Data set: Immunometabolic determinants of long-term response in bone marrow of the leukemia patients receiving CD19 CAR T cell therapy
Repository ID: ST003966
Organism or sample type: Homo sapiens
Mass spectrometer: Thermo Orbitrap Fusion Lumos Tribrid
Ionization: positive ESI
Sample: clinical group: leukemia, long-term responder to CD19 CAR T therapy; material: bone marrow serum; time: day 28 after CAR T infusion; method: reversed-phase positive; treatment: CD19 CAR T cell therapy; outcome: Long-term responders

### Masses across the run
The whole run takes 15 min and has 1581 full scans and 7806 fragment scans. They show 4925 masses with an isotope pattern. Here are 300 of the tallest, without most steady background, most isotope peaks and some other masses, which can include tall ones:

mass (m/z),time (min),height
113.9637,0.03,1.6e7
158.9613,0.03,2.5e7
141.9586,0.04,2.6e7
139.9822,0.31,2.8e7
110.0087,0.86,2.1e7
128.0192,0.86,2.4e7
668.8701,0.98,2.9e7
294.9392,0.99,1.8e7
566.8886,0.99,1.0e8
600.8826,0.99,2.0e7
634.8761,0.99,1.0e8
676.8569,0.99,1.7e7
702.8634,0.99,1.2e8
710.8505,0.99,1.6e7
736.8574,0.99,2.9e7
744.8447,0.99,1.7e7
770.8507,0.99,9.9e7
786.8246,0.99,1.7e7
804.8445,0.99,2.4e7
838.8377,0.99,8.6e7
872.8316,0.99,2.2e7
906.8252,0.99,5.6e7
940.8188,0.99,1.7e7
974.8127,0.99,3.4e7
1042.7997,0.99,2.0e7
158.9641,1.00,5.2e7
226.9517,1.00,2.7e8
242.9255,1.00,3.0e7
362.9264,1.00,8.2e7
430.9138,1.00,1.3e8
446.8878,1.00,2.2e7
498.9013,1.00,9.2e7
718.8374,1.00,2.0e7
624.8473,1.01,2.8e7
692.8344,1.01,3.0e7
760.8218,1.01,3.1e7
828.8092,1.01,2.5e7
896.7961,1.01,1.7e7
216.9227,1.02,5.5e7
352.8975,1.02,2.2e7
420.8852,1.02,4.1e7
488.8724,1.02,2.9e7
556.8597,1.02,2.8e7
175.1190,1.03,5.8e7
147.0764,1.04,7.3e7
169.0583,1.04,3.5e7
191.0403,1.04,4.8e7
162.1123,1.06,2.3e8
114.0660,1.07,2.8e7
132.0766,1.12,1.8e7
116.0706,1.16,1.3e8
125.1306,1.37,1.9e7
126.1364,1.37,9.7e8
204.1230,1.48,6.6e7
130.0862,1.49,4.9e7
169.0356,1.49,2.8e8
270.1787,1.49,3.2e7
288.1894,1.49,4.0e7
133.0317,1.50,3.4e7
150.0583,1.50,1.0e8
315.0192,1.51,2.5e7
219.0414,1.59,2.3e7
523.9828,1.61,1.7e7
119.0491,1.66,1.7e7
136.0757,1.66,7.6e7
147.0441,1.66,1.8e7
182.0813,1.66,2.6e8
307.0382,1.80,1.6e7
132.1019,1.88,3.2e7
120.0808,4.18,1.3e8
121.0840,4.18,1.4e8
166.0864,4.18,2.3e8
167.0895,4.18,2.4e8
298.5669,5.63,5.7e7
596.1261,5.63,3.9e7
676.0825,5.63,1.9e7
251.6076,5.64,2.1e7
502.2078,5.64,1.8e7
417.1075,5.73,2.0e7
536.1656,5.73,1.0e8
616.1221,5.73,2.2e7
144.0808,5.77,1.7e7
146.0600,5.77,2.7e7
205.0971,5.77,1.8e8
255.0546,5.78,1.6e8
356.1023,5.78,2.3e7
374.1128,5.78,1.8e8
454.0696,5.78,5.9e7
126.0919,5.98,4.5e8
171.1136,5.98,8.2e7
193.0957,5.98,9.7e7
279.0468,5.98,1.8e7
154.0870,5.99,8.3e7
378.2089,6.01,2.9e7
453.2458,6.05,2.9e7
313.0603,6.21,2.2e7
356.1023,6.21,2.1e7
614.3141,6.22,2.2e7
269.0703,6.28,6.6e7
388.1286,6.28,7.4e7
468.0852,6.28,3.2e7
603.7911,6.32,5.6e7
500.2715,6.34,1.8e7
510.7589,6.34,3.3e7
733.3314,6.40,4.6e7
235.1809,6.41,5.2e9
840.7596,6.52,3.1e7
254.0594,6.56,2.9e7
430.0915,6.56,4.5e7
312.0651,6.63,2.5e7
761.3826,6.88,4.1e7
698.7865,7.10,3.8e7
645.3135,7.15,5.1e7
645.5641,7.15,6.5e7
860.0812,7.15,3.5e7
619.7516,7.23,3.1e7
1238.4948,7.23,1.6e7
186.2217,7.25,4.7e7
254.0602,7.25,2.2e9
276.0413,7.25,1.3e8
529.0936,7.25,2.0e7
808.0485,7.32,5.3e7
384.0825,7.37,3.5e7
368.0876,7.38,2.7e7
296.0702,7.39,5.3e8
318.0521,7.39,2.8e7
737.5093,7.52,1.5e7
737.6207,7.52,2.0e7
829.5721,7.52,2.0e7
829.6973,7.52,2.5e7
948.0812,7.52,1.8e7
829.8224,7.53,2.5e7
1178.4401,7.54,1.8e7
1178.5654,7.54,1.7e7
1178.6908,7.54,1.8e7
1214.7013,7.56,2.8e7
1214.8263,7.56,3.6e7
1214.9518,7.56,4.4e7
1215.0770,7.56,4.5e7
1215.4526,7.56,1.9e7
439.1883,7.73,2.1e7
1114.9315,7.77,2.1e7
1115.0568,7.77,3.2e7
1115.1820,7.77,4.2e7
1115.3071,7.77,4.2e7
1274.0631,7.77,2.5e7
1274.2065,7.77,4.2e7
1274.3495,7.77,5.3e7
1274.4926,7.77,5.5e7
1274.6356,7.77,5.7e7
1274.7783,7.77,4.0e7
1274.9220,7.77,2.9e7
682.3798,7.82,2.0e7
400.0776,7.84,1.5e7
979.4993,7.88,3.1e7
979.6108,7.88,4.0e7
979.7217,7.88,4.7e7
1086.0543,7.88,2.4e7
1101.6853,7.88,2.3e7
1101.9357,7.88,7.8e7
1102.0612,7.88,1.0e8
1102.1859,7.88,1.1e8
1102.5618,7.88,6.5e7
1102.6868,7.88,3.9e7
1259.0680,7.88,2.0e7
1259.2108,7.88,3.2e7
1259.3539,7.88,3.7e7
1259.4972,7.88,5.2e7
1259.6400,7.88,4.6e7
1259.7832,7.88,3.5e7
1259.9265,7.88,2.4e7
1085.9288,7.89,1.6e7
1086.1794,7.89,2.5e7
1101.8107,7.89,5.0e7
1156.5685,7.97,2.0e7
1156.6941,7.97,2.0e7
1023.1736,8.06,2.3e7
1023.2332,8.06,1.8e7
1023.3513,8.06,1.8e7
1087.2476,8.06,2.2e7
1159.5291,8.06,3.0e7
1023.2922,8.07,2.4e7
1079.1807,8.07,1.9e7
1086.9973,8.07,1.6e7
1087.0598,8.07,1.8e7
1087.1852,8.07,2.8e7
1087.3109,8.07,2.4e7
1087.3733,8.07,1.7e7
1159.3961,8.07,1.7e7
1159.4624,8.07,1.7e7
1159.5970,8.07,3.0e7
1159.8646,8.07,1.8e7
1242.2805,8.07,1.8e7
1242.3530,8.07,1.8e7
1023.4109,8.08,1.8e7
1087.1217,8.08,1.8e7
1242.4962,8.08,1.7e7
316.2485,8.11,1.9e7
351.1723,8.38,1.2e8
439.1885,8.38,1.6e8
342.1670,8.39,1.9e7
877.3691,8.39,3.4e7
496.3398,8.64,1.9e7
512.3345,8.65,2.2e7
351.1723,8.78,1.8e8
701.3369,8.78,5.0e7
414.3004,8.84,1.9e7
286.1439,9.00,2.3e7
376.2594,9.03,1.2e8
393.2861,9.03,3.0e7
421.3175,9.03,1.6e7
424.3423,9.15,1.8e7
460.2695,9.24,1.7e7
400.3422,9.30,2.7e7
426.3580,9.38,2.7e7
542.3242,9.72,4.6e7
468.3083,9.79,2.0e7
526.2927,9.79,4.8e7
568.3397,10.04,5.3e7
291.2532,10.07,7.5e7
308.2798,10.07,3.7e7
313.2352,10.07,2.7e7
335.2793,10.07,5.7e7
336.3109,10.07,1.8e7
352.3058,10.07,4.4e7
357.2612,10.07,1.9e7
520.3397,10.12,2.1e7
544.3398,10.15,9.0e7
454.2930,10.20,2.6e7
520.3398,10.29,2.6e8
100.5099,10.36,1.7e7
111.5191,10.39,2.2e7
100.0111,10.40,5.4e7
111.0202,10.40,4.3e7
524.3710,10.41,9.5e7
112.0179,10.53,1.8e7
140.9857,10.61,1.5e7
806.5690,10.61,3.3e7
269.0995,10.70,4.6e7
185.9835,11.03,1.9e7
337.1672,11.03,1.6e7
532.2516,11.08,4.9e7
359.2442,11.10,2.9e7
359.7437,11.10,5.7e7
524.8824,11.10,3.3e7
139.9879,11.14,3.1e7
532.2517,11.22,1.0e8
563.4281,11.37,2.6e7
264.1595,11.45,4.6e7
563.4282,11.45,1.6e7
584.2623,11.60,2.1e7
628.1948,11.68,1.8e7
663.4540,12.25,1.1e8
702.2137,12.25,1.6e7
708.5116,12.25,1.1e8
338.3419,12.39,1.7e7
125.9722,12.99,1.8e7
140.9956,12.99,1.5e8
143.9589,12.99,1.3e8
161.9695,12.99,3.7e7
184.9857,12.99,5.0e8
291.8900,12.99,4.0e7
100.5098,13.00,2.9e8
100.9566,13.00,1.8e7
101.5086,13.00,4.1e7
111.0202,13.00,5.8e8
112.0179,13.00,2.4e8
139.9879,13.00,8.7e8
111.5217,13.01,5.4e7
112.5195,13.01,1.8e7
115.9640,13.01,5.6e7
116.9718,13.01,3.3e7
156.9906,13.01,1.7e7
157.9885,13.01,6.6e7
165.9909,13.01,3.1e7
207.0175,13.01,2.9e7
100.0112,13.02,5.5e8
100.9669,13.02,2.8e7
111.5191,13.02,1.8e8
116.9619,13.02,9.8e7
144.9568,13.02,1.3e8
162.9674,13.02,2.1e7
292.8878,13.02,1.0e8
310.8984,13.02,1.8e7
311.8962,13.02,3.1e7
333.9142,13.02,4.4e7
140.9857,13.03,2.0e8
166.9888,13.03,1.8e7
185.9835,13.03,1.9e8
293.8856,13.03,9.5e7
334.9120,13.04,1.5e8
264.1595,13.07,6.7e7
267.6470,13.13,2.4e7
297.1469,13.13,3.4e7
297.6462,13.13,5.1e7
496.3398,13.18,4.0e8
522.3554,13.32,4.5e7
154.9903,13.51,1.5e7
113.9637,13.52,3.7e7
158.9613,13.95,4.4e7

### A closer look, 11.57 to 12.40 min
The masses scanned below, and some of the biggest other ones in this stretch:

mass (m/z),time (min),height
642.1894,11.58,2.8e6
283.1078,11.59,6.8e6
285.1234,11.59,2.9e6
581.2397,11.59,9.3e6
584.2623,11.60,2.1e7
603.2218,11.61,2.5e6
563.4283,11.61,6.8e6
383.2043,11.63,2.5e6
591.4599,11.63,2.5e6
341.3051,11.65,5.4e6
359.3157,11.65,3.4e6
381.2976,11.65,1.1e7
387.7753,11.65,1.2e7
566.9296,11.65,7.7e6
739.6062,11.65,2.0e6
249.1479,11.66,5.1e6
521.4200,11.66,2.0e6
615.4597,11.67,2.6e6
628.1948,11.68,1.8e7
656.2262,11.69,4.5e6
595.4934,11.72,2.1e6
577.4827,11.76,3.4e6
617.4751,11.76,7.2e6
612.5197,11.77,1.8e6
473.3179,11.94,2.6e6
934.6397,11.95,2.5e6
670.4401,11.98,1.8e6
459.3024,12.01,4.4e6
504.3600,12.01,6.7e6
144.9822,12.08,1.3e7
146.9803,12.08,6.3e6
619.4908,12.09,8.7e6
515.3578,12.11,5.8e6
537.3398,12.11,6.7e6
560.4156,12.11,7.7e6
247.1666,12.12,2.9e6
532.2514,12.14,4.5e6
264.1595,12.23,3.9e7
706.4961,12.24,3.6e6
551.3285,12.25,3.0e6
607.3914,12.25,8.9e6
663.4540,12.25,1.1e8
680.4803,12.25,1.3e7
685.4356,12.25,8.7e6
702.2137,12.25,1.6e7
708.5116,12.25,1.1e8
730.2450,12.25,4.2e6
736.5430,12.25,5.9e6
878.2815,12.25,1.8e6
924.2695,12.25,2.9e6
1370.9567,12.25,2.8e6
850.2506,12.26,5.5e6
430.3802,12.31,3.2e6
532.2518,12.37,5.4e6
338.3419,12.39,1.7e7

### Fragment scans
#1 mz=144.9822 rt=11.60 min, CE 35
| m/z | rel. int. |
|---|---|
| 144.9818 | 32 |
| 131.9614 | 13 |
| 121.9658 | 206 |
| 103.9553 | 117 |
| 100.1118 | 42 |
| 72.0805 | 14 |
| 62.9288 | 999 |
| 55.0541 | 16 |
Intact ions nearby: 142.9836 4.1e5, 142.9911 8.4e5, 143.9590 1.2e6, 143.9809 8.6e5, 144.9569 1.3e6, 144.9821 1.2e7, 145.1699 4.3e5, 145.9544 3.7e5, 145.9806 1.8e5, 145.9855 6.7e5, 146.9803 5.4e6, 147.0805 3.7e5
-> Reads as inorganic or metal-containing ion. (p = 0.80)

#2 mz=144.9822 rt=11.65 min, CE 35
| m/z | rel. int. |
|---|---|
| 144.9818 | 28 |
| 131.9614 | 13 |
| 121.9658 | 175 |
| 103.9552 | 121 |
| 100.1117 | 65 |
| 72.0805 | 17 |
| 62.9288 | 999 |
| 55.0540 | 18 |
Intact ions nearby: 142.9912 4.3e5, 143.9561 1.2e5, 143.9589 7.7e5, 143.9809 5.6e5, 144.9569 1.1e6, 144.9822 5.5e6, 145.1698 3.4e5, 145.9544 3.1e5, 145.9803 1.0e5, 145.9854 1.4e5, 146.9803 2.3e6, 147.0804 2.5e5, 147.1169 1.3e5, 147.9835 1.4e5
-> Reads as inorganic or metal-containing ion. (p = 0.80)

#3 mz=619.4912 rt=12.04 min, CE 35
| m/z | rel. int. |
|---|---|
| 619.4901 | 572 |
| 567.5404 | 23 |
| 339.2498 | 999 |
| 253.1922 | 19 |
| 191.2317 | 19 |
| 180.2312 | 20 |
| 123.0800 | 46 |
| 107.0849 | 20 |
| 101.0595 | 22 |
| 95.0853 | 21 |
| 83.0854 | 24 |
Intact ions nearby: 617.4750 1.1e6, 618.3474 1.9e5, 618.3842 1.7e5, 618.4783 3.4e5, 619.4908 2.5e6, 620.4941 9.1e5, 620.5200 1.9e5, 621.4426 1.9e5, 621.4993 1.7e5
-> Tentative composition C36H68NaO6+. This scan alone may not settle the call. (p = 0.90).
Peak assignments: 619.4901: C36H68NaO6+ (precursor); 339.2498: C18H36NaO4+; 123.0800: C8H11O+

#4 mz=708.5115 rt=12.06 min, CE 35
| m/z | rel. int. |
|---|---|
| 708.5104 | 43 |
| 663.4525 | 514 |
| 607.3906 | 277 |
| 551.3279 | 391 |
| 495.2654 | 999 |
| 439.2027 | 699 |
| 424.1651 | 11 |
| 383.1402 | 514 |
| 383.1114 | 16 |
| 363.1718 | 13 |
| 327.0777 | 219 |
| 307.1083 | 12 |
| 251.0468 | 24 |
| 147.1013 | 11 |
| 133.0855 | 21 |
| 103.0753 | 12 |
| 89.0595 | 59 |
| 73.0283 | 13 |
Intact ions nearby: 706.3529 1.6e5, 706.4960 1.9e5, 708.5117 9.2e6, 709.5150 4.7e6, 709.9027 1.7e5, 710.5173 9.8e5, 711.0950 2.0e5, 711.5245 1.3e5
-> Precursor loses C2H7N to 663.4525. Candidate ion formulas, none certain: C44H71NO4P+, score 0.27. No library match.

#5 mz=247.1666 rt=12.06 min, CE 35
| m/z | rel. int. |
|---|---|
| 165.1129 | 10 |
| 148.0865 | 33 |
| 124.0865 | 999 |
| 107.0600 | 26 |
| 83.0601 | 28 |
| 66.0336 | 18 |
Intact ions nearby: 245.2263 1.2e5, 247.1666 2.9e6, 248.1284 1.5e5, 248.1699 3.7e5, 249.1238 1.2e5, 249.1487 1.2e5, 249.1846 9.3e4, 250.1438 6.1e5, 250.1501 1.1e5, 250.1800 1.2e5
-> Tentative composition C12H19N6+. (p = 0.74).
Peak assignments: 124.0865: C6H10N3+

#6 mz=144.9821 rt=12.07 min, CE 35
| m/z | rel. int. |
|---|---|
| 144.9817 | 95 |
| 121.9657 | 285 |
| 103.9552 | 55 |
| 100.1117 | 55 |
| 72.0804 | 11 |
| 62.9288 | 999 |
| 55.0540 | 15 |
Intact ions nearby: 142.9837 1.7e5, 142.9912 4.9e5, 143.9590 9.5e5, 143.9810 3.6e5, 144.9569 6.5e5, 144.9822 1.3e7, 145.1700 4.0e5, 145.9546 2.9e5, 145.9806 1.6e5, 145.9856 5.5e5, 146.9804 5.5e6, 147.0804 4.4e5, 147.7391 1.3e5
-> Reads as inorganic or metal-containing ion. (p = 0.80)

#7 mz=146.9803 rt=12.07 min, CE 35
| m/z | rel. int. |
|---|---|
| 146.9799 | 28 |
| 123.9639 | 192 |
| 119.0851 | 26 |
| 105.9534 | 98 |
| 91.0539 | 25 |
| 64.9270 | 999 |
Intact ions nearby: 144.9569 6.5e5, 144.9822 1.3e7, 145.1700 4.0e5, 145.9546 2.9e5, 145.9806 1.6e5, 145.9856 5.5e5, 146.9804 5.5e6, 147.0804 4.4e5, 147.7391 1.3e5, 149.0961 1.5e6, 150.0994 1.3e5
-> Reads as inorganic or metal-containing ion. (p = 0.80)

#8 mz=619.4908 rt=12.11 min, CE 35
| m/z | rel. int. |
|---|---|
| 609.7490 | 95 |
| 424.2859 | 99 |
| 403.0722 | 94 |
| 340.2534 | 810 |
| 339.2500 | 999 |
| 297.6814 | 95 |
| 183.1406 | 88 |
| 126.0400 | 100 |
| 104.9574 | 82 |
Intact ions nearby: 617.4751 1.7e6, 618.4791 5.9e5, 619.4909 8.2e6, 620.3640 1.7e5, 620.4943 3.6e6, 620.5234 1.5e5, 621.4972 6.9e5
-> Tentative composition C36H68NaO6+. This scan alone may not settle the call. (p = 0.90).
Peak assignments: 339.2500: C18H36NaO4+

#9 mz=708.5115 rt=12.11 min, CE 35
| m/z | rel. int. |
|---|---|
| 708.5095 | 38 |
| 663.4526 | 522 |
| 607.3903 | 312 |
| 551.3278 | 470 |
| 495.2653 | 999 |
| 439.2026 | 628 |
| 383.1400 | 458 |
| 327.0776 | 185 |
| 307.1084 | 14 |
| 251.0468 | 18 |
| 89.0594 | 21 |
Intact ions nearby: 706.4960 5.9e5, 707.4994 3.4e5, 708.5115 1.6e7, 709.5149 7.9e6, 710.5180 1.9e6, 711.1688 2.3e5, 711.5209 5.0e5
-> Precursor loses C2H7N to 663.4526. Candidate ion formulas, none certain: C44H71NO4P+, score 0.31. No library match.

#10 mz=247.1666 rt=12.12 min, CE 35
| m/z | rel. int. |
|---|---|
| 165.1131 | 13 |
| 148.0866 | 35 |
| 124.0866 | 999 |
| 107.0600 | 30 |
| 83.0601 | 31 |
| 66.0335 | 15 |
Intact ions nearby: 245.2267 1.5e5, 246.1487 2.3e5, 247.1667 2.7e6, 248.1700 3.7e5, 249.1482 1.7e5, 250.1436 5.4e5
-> Tentative composition C12H19N6+. (p = 0.74).
Peak assignments: 124.0866: C6H10N3+

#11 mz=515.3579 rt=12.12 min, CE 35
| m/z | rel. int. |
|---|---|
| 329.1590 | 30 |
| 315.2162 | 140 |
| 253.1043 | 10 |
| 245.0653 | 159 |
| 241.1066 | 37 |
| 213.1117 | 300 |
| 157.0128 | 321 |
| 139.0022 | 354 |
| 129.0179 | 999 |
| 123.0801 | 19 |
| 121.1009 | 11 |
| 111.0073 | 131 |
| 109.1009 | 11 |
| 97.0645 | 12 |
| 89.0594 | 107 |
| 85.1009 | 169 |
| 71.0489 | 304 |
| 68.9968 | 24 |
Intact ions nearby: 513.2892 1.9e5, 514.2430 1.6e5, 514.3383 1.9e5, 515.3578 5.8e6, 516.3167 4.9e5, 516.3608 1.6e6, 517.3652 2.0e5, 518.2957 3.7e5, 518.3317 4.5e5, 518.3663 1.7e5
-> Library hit: Butyryl trihexyl citrate; C28H50O8; [M+H]+; CCCCCCOC(=O)CC(CC(=O)OCCCCCC)(OC(=O)CCC)C(=O)OCCCCCC.
Peak assignments: 315.2162: C17H31O5+; 245.0653: C10H13O7+; 213.1117: C11H17O4+; 157.0128: C6H5O5+; 129.0179: C5H5O4+; 111.0073: C5H3O3+; 85.1009: C6H13+; 71.0489: C4H7O+; 68.9968: C3HO2+

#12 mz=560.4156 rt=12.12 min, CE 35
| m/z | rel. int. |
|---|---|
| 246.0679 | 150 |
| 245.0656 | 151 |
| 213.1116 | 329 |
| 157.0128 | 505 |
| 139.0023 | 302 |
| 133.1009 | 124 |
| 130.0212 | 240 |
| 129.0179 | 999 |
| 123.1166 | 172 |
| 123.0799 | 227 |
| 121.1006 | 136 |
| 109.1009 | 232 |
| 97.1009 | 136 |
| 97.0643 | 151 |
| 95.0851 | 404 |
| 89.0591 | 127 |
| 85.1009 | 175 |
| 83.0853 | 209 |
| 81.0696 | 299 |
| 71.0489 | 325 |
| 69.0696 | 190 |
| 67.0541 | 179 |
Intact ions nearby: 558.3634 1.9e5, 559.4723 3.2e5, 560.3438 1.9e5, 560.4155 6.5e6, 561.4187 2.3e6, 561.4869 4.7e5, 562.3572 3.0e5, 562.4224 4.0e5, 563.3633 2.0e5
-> C30H58NO8+; most likely C30H54O8 as [M+NH4]+. No structure assigned. (p = 0.91). Class: Carboxylic acids and derivatives. This scan alone may not settle the call.
Structure candidates for C30H54O8 [M+NH4]+, most likely first: CCCCCCCCOC(=O)CC(CC(=O)OCCCCCC)(OC(=O)CCC)C(=O)OCCCCCC (in silico) (0.12); CCCCCCCCOC(=O)C(CC(=O)OCCCCCC)(CC(=O)OCCCCCC)OC(=O)CCC (in silico) (0.04); not listed (0.84)
Peak assignments: 245.0656: C10H13O7+; 213.1116: C11H17O4+; 157.0128: C6H5O5+; 133.1009: C10H13+; 129.0179: C5H5O4+; 123.1166: C9H15+; 123.0799: C8H11O+; 121.1006: C9H13+; 109.1009: C8H13+; 97.1009: C7H13+; 97.0643: C6H9O+; 95.0851: C7H11+; 85.1009: C6H13+; 83.0853: C6H11+; 81.0696: C6H9+; 71.0489: C4H7O+; 69.0696: C5H9+; 67.0541: C5H7+

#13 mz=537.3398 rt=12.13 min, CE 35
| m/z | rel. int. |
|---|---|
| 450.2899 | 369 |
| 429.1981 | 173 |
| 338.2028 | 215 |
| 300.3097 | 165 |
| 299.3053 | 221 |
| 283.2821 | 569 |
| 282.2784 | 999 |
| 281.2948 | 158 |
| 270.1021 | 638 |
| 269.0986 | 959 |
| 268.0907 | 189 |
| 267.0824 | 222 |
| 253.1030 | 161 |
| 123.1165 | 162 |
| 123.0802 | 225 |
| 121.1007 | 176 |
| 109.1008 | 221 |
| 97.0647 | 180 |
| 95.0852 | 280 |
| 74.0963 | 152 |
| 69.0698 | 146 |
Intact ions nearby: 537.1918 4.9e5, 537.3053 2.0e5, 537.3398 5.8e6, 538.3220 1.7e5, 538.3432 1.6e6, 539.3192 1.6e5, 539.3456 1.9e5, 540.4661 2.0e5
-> Comes out with scan 11, and together they fit one molecule, C28H50O8, as [M+H]+ there and [M+Na]+ here. So this ion is probably C28H50NaO8+.

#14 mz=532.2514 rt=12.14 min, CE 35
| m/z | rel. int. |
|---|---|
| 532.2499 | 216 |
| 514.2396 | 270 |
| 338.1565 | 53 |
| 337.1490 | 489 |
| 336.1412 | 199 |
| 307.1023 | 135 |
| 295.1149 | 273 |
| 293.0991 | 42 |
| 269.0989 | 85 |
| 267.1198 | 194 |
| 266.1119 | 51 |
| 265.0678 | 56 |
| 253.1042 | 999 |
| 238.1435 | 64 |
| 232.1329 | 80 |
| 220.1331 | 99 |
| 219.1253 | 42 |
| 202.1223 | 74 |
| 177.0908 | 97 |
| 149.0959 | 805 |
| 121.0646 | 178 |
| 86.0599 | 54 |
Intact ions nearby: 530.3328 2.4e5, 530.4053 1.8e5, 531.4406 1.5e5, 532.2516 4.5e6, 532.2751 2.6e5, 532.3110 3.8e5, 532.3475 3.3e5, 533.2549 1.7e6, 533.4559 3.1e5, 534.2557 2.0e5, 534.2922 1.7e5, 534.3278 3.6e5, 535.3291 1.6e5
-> Precursor loses H2O to 514.2396. Candidate ion formulas, none certain: C26H39NNaO9+, score 0.82. The first would be C26H39NO9 as [M+Na]+. If C26H39NNaO9+: fragments: 514.2396 C26H37NNaO8+, 338.1565 C15H25NNaO6+, 337.1490 C14H25O9+, 336.1412 C15H23NNaO6+, 307.1023 C12H19O9+, 295.1149 C13H20NaO6+, 293.0991 C13H18NaO6+, 269.0989 C11H18NaO6+, 267.1198 C12H20NaO5+, 265.0678 C11H14NaO6+, 253.1042 C11H18NaO5+, 238.1435 C13H20NO3+, 232.1329 C14H18NO2+, 220.1331 C13H18NO2+, 202.1223 C13H16NO+, 177.0908 C11H13O2+, 149.0959 C10H13O+, 121.0646 C8H9O+, 86.0599 C4H8NO+. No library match.

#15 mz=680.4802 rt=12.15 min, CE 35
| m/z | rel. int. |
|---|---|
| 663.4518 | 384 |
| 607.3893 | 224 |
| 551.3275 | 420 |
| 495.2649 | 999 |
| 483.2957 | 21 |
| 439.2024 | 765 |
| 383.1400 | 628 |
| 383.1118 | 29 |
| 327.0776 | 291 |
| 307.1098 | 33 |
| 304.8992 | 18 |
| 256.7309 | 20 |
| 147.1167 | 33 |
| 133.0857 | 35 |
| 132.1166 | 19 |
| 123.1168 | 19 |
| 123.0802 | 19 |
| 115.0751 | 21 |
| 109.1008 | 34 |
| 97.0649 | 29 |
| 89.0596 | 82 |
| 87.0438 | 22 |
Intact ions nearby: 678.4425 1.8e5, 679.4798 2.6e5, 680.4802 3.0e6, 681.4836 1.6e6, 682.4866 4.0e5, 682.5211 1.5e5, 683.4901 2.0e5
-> Likely Tris(2,4-di-tert-butylphenyl)phosphate, CC(C)(C)c1ccc(OP(=O)(Oc2ccc(C(C)(C)C)cc2C(C)(C)C)Oc2ccc(C(C)(C)C)cc2C(C)(C)C)c(C(C)(C)C)c1 (C42H63O4P, [M+NH4]+). (p = 0.73). Class: Organic phosphoric acids and derivatives.
Structure candidates for C42H63O4P [M+NH4]+, most likely first: Tris(2,4-di-tert-butylphenyl)phosphate, CC(C)(C)c1ccc(OP(=O)(Oc2ccc(C(C)(C)C)cc2C(C)(C)C)Oc2ccc(C(C)(C)C)cc2C(C)(C)C)c(C(C)(C)C)c1 (0.73); not listed (0.27)
Peak assignments: 663.4518: C42H64O4P+ loss of NH3; 607.3893: C38H56O4P+ loss of C4H11N; 551.3275: C34H48O4P+; 495.2649: C30H40O4P+; 439.2024: C26H32O4P+; 383.1400: C22H24O4P+; 327.0776: C18H16O4P+

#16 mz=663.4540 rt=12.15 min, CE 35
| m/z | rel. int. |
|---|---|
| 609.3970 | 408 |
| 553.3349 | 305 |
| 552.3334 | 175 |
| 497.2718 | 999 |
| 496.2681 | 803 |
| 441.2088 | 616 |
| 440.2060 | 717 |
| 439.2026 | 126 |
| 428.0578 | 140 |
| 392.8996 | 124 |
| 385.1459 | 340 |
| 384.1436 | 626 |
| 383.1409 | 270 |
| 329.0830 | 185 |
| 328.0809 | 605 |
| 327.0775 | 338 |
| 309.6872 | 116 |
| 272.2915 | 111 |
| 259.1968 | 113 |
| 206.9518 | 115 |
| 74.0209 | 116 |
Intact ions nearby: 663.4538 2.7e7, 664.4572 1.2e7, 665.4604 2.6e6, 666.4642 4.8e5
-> Elutes with scan 15, and together they fit one molecule, C42H63O4P, as [M+NH4]+ there and [M+H]+ here. So this ion is probably C42H64O4P+.

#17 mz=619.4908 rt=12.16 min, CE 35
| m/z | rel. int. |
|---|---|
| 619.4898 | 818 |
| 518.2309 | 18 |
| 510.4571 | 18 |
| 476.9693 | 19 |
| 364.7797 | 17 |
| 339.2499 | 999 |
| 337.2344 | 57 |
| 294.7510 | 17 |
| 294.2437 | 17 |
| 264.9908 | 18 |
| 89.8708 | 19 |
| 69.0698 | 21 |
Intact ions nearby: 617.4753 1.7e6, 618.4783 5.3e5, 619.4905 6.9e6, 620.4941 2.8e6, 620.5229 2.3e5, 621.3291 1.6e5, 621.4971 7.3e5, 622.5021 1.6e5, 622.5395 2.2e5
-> Tentative composition C36H68NaO6+. (p = 0.56).
Peak assignments: 619.4898: C36H68NaO6+ (precursor); 339.2499: C18H36NaO4+; 337.2344: C18H34NaO4+

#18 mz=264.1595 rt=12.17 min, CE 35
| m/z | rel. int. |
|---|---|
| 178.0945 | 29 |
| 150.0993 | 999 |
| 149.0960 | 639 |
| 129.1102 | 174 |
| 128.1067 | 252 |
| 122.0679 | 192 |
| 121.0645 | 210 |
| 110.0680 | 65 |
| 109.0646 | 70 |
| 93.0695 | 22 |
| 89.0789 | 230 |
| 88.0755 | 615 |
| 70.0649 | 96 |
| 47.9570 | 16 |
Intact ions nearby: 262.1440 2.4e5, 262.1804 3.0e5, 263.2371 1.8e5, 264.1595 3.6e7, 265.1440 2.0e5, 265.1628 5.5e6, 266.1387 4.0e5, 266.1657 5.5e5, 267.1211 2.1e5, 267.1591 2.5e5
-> C15H22NO3+; most likely C15H21NO3 as [M+H]+. No structure assigned. (p = 0.96).
Structure candidates for C15H21NO3 [M+H]+, most likely first: 1-(4-methoxyphenyl)-2-methyl-2-morpholin-4-ylpropan-1-one, COc1ccc(C(=O)C(C)(C)N2CCOCC2)cc1 (0.27); 1-(3-methoxyphenyl)-2-methyl-2-morpholin-4-ylpropan-1-one, COc1cccc(C(=O)C(C)(C)N2CCOCC2)c1 (0.05); 2-(4-methoxyphenyl)-2-methyl-1-morpholin-4-ylpropan-1-one, COc1ccc(C(C)(C)C(=O)N2CCOCC2)cc1 (0.04); not listed (0.64)
Peak assignments: 149.0960: C10H13O+; 128.1067: C7H14NO+; 121.0645: C8H9O+; 109.0646: C7H9O+; 88.0755: C4H10NO+; 70.0649: C4H8N+

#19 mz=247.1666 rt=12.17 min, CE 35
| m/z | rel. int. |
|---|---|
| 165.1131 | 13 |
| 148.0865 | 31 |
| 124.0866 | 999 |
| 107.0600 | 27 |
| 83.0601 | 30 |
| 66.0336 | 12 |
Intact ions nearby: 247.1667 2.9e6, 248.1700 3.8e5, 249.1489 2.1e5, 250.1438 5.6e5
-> Tentative composition C12H19N6+. (p = 0.74).
Peak assignments: 124.0866: C6H10N3+

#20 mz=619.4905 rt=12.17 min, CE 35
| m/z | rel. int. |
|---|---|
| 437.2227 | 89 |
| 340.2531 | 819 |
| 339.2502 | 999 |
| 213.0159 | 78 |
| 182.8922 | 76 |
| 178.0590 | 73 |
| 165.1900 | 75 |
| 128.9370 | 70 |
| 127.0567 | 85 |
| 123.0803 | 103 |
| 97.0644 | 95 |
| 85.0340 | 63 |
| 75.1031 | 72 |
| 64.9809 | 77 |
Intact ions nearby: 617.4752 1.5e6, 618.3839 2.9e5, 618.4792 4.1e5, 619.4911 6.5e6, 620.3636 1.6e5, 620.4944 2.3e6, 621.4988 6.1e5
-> The ion is C36H68NaO6+. This scan alone may not settle the call. (p = 0.91).
Peak assignments: 339.2502: C18H36NaO4+; 123.0803: C8H11O+; 97.0644: C6H9O+

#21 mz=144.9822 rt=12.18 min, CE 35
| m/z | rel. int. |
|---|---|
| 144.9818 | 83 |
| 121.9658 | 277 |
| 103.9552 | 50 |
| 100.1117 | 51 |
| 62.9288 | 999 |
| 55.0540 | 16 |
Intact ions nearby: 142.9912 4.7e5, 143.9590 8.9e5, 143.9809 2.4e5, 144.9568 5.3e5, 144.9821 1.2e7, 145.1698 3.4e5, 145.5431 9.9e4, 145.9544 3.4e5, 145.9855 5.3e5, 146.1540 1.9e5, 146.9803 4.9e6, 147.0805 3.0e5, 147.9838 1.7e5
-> Reads as inorganic or metal-containing ion. (p = 0.80)

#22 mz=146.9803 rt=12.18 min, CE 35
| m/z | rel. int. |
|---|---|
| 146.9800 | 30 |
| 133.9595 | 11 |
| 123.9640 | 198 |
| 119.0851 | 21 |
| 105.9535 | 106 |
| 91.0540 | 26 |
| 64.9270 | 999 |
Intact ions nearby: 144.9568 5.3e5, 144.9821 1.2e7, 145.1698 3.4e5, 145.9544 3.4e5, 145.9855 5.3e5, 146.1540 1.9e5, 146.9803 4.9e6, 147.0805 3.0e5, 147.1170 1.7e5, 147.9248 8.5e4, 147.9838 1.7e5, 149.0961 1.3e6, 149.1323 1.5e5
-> Reads as inorganic or metal-containing ion. (p = 0.80)

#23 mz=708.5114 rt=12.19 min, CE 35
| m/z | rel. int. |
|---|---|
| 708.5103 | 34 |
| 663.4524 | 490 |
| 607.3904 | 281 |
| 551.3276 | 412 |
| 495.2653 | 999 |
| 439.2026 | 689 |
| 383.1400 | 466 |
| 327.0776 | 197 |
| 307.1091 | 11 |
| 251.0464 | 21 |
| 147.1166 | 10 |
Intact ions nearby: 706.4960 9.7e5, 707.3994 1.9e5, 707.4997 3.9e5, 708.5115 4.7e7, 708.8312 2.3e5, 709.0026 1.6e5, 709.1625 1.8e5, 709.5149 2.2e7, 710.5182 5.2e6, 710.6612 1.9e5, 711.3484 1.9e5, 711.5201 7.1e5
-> Precursor loses C2H7N to 663.4524. Candidate ion formulas, none certain: C44H71NO4P+, score 0.37. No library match.

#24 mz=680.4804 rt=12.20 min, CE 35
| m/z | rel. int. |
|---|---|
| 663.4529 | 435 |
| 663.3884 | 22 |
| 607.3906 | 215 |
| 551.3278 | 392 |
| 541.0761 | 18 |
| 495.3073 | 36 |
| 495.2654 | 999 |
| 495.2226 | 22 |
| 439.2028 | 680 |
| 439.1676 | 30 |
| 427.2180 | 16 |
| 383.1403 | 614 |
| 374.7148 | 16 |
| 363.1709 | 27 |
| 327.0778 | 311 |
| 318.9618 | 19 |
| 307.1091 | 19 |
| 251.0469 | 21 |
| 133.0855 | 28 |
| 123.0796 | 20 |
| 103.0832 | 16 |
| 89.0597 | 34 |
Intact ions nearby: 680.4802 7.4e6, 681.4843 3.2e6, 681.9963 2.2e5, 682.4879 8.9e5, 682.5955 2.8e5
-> Likely Tris(2,4-di-tert-butylphenyl)phosphate, CC(C)(C)c1ccc(OP(=O)(Oc2ccc(C(C)(C)C)cc2C(C)(C)C)Oc2ccc(C(C)(C)C)cc2C(C)(C)C)c(C(C)(C)C)c1 (C42H63O4P, [M+NH4]+). (p = 0.73). Class: Organic phosphoric acids and derivatives.
Structure candidates for C42H63O4P [M+NH4]+, most likely first: Tris(2,4-di-tert-butylphenyl)phosphate, CC(C)(C)c1ccc(OP(=O)(Oc2ccc(C(C)(C)C)cc2C(C)(C)C)Oc2ccc(C(C)(C)C)cc2C(C)(C)C)c(C(C)(C)C)c1 (0.73); not listed (0.27)
Peak assignments: 663.4529: C42H64O4P+ loss of NH3; 607.3906: C38H56O4P+ loss of C4H11N; 551.3278: C34H48O4P+; 495.2654: C30H40O4P+; 439.2028: C26H32O4P+; 383.1403: C22H24O4P+; 327.0778: C18H16O4P+

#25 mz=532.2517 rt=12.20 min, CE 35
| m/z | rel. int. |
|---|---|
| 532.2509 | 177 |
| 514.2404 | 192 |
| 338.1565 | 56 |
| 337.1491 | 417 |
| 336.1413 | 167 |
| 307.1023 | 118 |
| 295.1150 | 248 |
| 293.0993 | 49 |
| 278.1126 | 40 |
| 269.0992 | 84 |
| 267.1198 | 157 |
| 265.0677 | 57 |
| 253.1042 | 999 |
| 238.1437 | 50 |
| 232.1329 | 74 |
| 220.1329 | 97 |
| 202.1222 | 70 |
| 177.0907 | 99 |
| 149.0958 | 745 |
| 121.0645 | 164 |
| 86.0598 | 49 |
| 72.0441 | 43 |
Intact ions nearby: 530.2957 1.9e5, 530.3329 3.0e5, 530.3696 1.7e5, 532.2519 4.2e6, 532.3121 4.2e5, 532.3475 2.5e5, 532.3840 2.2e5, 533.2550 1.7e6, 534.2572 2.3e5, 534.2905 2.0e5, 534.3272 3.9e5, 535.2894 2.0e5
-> Precursor loses H2O to 514.2404. Candidate ion formulas, none certain: C26H39NNaO9+, score 0.77. The first would be C26H39NO9 as [M+Na]+. If C26H39NNaO9+: fragments: 514.2404 C26H37NNaO8+, 338.1565 C15H25NNaO6+, 337.1491 C14H25O9+, 336.1413 C15H23NNaO6+, 307.1023 C12H19O9+, 295.1150 C13H20NaO6+, 293.0993 C13H18NaO6+, 269.0992 C11H18NaO6+, 267.1198 C12H20NaO5+, 265.0677 C11H14NaO6+, 253.1042 C11H18NaO5+, 238.1437 C13H20NO3+, 232.1329 C14H18NO2+, 220.1329 C13H18NO2+, 202.1222 C13H16NO+, 177.0907 C11H13O2+, 149.0958 C10H13O+, 121.0645 C8H9O+, 86.0598 C4H8NO+, 72.0441 C3H6NO+. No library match.

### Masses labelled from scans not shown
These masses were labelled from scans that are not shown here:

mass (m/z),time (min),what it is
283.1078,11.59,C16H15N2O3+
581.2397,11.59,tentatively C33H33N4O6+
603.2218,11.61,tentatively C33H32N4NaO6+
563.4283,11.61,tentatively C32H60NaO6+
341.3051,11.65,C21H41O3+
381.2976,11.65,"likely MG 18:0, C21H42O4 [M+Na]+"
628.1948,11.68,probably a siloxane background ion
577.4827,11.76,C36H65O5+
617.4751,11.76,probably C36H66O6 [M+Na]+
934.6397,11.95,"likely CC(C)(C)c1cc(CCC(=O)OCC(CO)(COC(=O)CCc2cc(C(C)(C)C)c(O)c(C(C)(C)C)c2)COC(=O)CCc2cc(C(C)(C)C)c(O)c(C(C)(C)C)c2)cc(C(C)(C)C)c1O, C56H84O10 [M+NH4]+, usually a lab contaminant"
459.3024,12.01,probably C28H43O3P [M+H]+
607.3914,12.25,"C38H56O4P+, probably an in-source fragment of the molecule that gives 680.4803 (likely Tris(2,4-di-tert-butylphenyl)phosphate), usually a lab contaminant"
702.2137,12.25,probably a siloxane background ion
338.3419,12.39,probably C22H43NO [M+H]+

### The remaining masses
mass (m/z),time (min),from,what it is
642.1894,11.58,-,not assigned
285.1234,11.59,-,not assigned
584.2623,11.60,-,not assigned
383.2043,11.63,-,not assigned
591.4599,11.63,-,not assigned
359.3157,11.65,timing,probably [M+H]+ of the molecule that gives 381.2976 (likely MG 18:0)
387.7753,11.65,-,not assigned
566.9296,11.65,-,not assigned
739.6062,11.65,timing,probably [2M+Na]+ of the molecule that gives 381.2976 (likely MG 18:0)
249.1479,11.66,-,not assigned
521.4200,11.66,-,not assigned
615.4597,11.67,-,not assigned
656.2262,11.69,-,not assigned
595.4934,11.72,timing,probably [M+H]+ of the molecule that gives 617.4751 (C36H66O6)
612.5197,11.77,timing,probably [M+NH4]+ of the molecule that gives 617.4751 (C36H66O6)
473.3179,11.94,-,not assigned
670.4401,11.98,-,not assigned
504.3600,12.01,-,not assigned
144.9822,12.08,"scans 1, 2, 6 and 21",probably an inorganic or metal-containing ion
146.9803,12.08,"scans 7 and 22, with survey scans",probably an isotope peak of 144.9822
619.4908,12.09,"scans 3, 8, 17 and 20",tentatively C36H68NaO6+
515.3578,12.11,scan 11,"putatively Butyryl trihexyl citrate, C28H50O8 [M+H]+, usually a lab contaminant"
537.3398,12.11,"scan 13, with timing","probably [M+Na]+ of the molecule that gives 515.3578 (putatively Butyryl trihexyl citrate), usually a lab contaminant"
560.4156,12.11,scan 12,probably C30H54O8 [M+NH4]+
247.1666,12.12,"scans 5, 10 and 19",tentatively C12H19N6+
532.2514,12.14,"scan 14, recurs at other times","not assigned (perhaps background, or a peak's tail)"
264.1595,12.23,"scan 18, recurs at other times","probably C15H21NO3 [M+H]+ (perhaps background, or a peak's tail)"
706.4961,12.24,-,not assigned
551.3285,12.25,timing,"probably an in-source fragment of the molecule that gives 680.4803 (likely Tris(2,4-di-tert-butylphenyl)phosphate), usually a lab contaminant"
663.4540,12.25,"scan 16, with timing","probably [M+H]+ of the molecule that gives 680.4803 (likely Tris(2,4-di-tert-butylphenyl)phosphate), usually a lab contaminant"
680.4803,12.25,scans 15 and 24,"likely Tris(2,4-di-tert-butylphenyl)phosphate, C42H63O4P [M+NH4]+, usually a lab contaminant"
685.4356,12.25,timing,"probably [M+Na]+ of the molecule that gives 680.4803 (likely Tris(2,4-di-tert-butylphenyl)phosphate), usually a lab contaminant"
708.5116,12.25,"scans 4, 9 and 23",not assigned
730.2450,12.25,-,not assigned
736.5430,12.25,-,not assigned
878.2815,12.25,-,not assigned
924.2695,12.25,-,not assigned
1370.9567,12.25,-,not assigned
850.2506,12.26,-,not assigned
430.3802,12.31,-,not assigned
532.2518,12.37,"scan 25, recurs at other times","not assigned (perhaps background, or a peak's tail)"

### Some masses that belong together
- At 11.65 min, 3 masses probably come from one molecule, likely MG 18:0 (C21H42O4): 381.2976 [M+Na]+, 359.3157 [M+H]+ and 739.6062 [2M+Na]+.
- At 11.76 min, 3 masses probably come from one molecule, C36H66O6: 617.4751 [M+Na]+, 595.4934 [M+H]+ and 612.5197 [M+NH4]+.
- At 12.11 min, 2 masses probably come from one molecule, putatively Butyryl trihexyl citrate (C28H50O8), usually a lab contaminant: 515.3578 [M+H]+ and 537.3398 [M+Na]+.
- At 12.25 min, 5 masses probably come from one molecule, likely Tris(2,4-di-tert-butylphenyl)phosphate (C42H63O4P), usually a lab contaminant: 680.4803 [M+NH4]+, 663.4540 [M+H]+, 685.4356 [M+Na]+, 551.3285 fragment and 607.3914 fragment.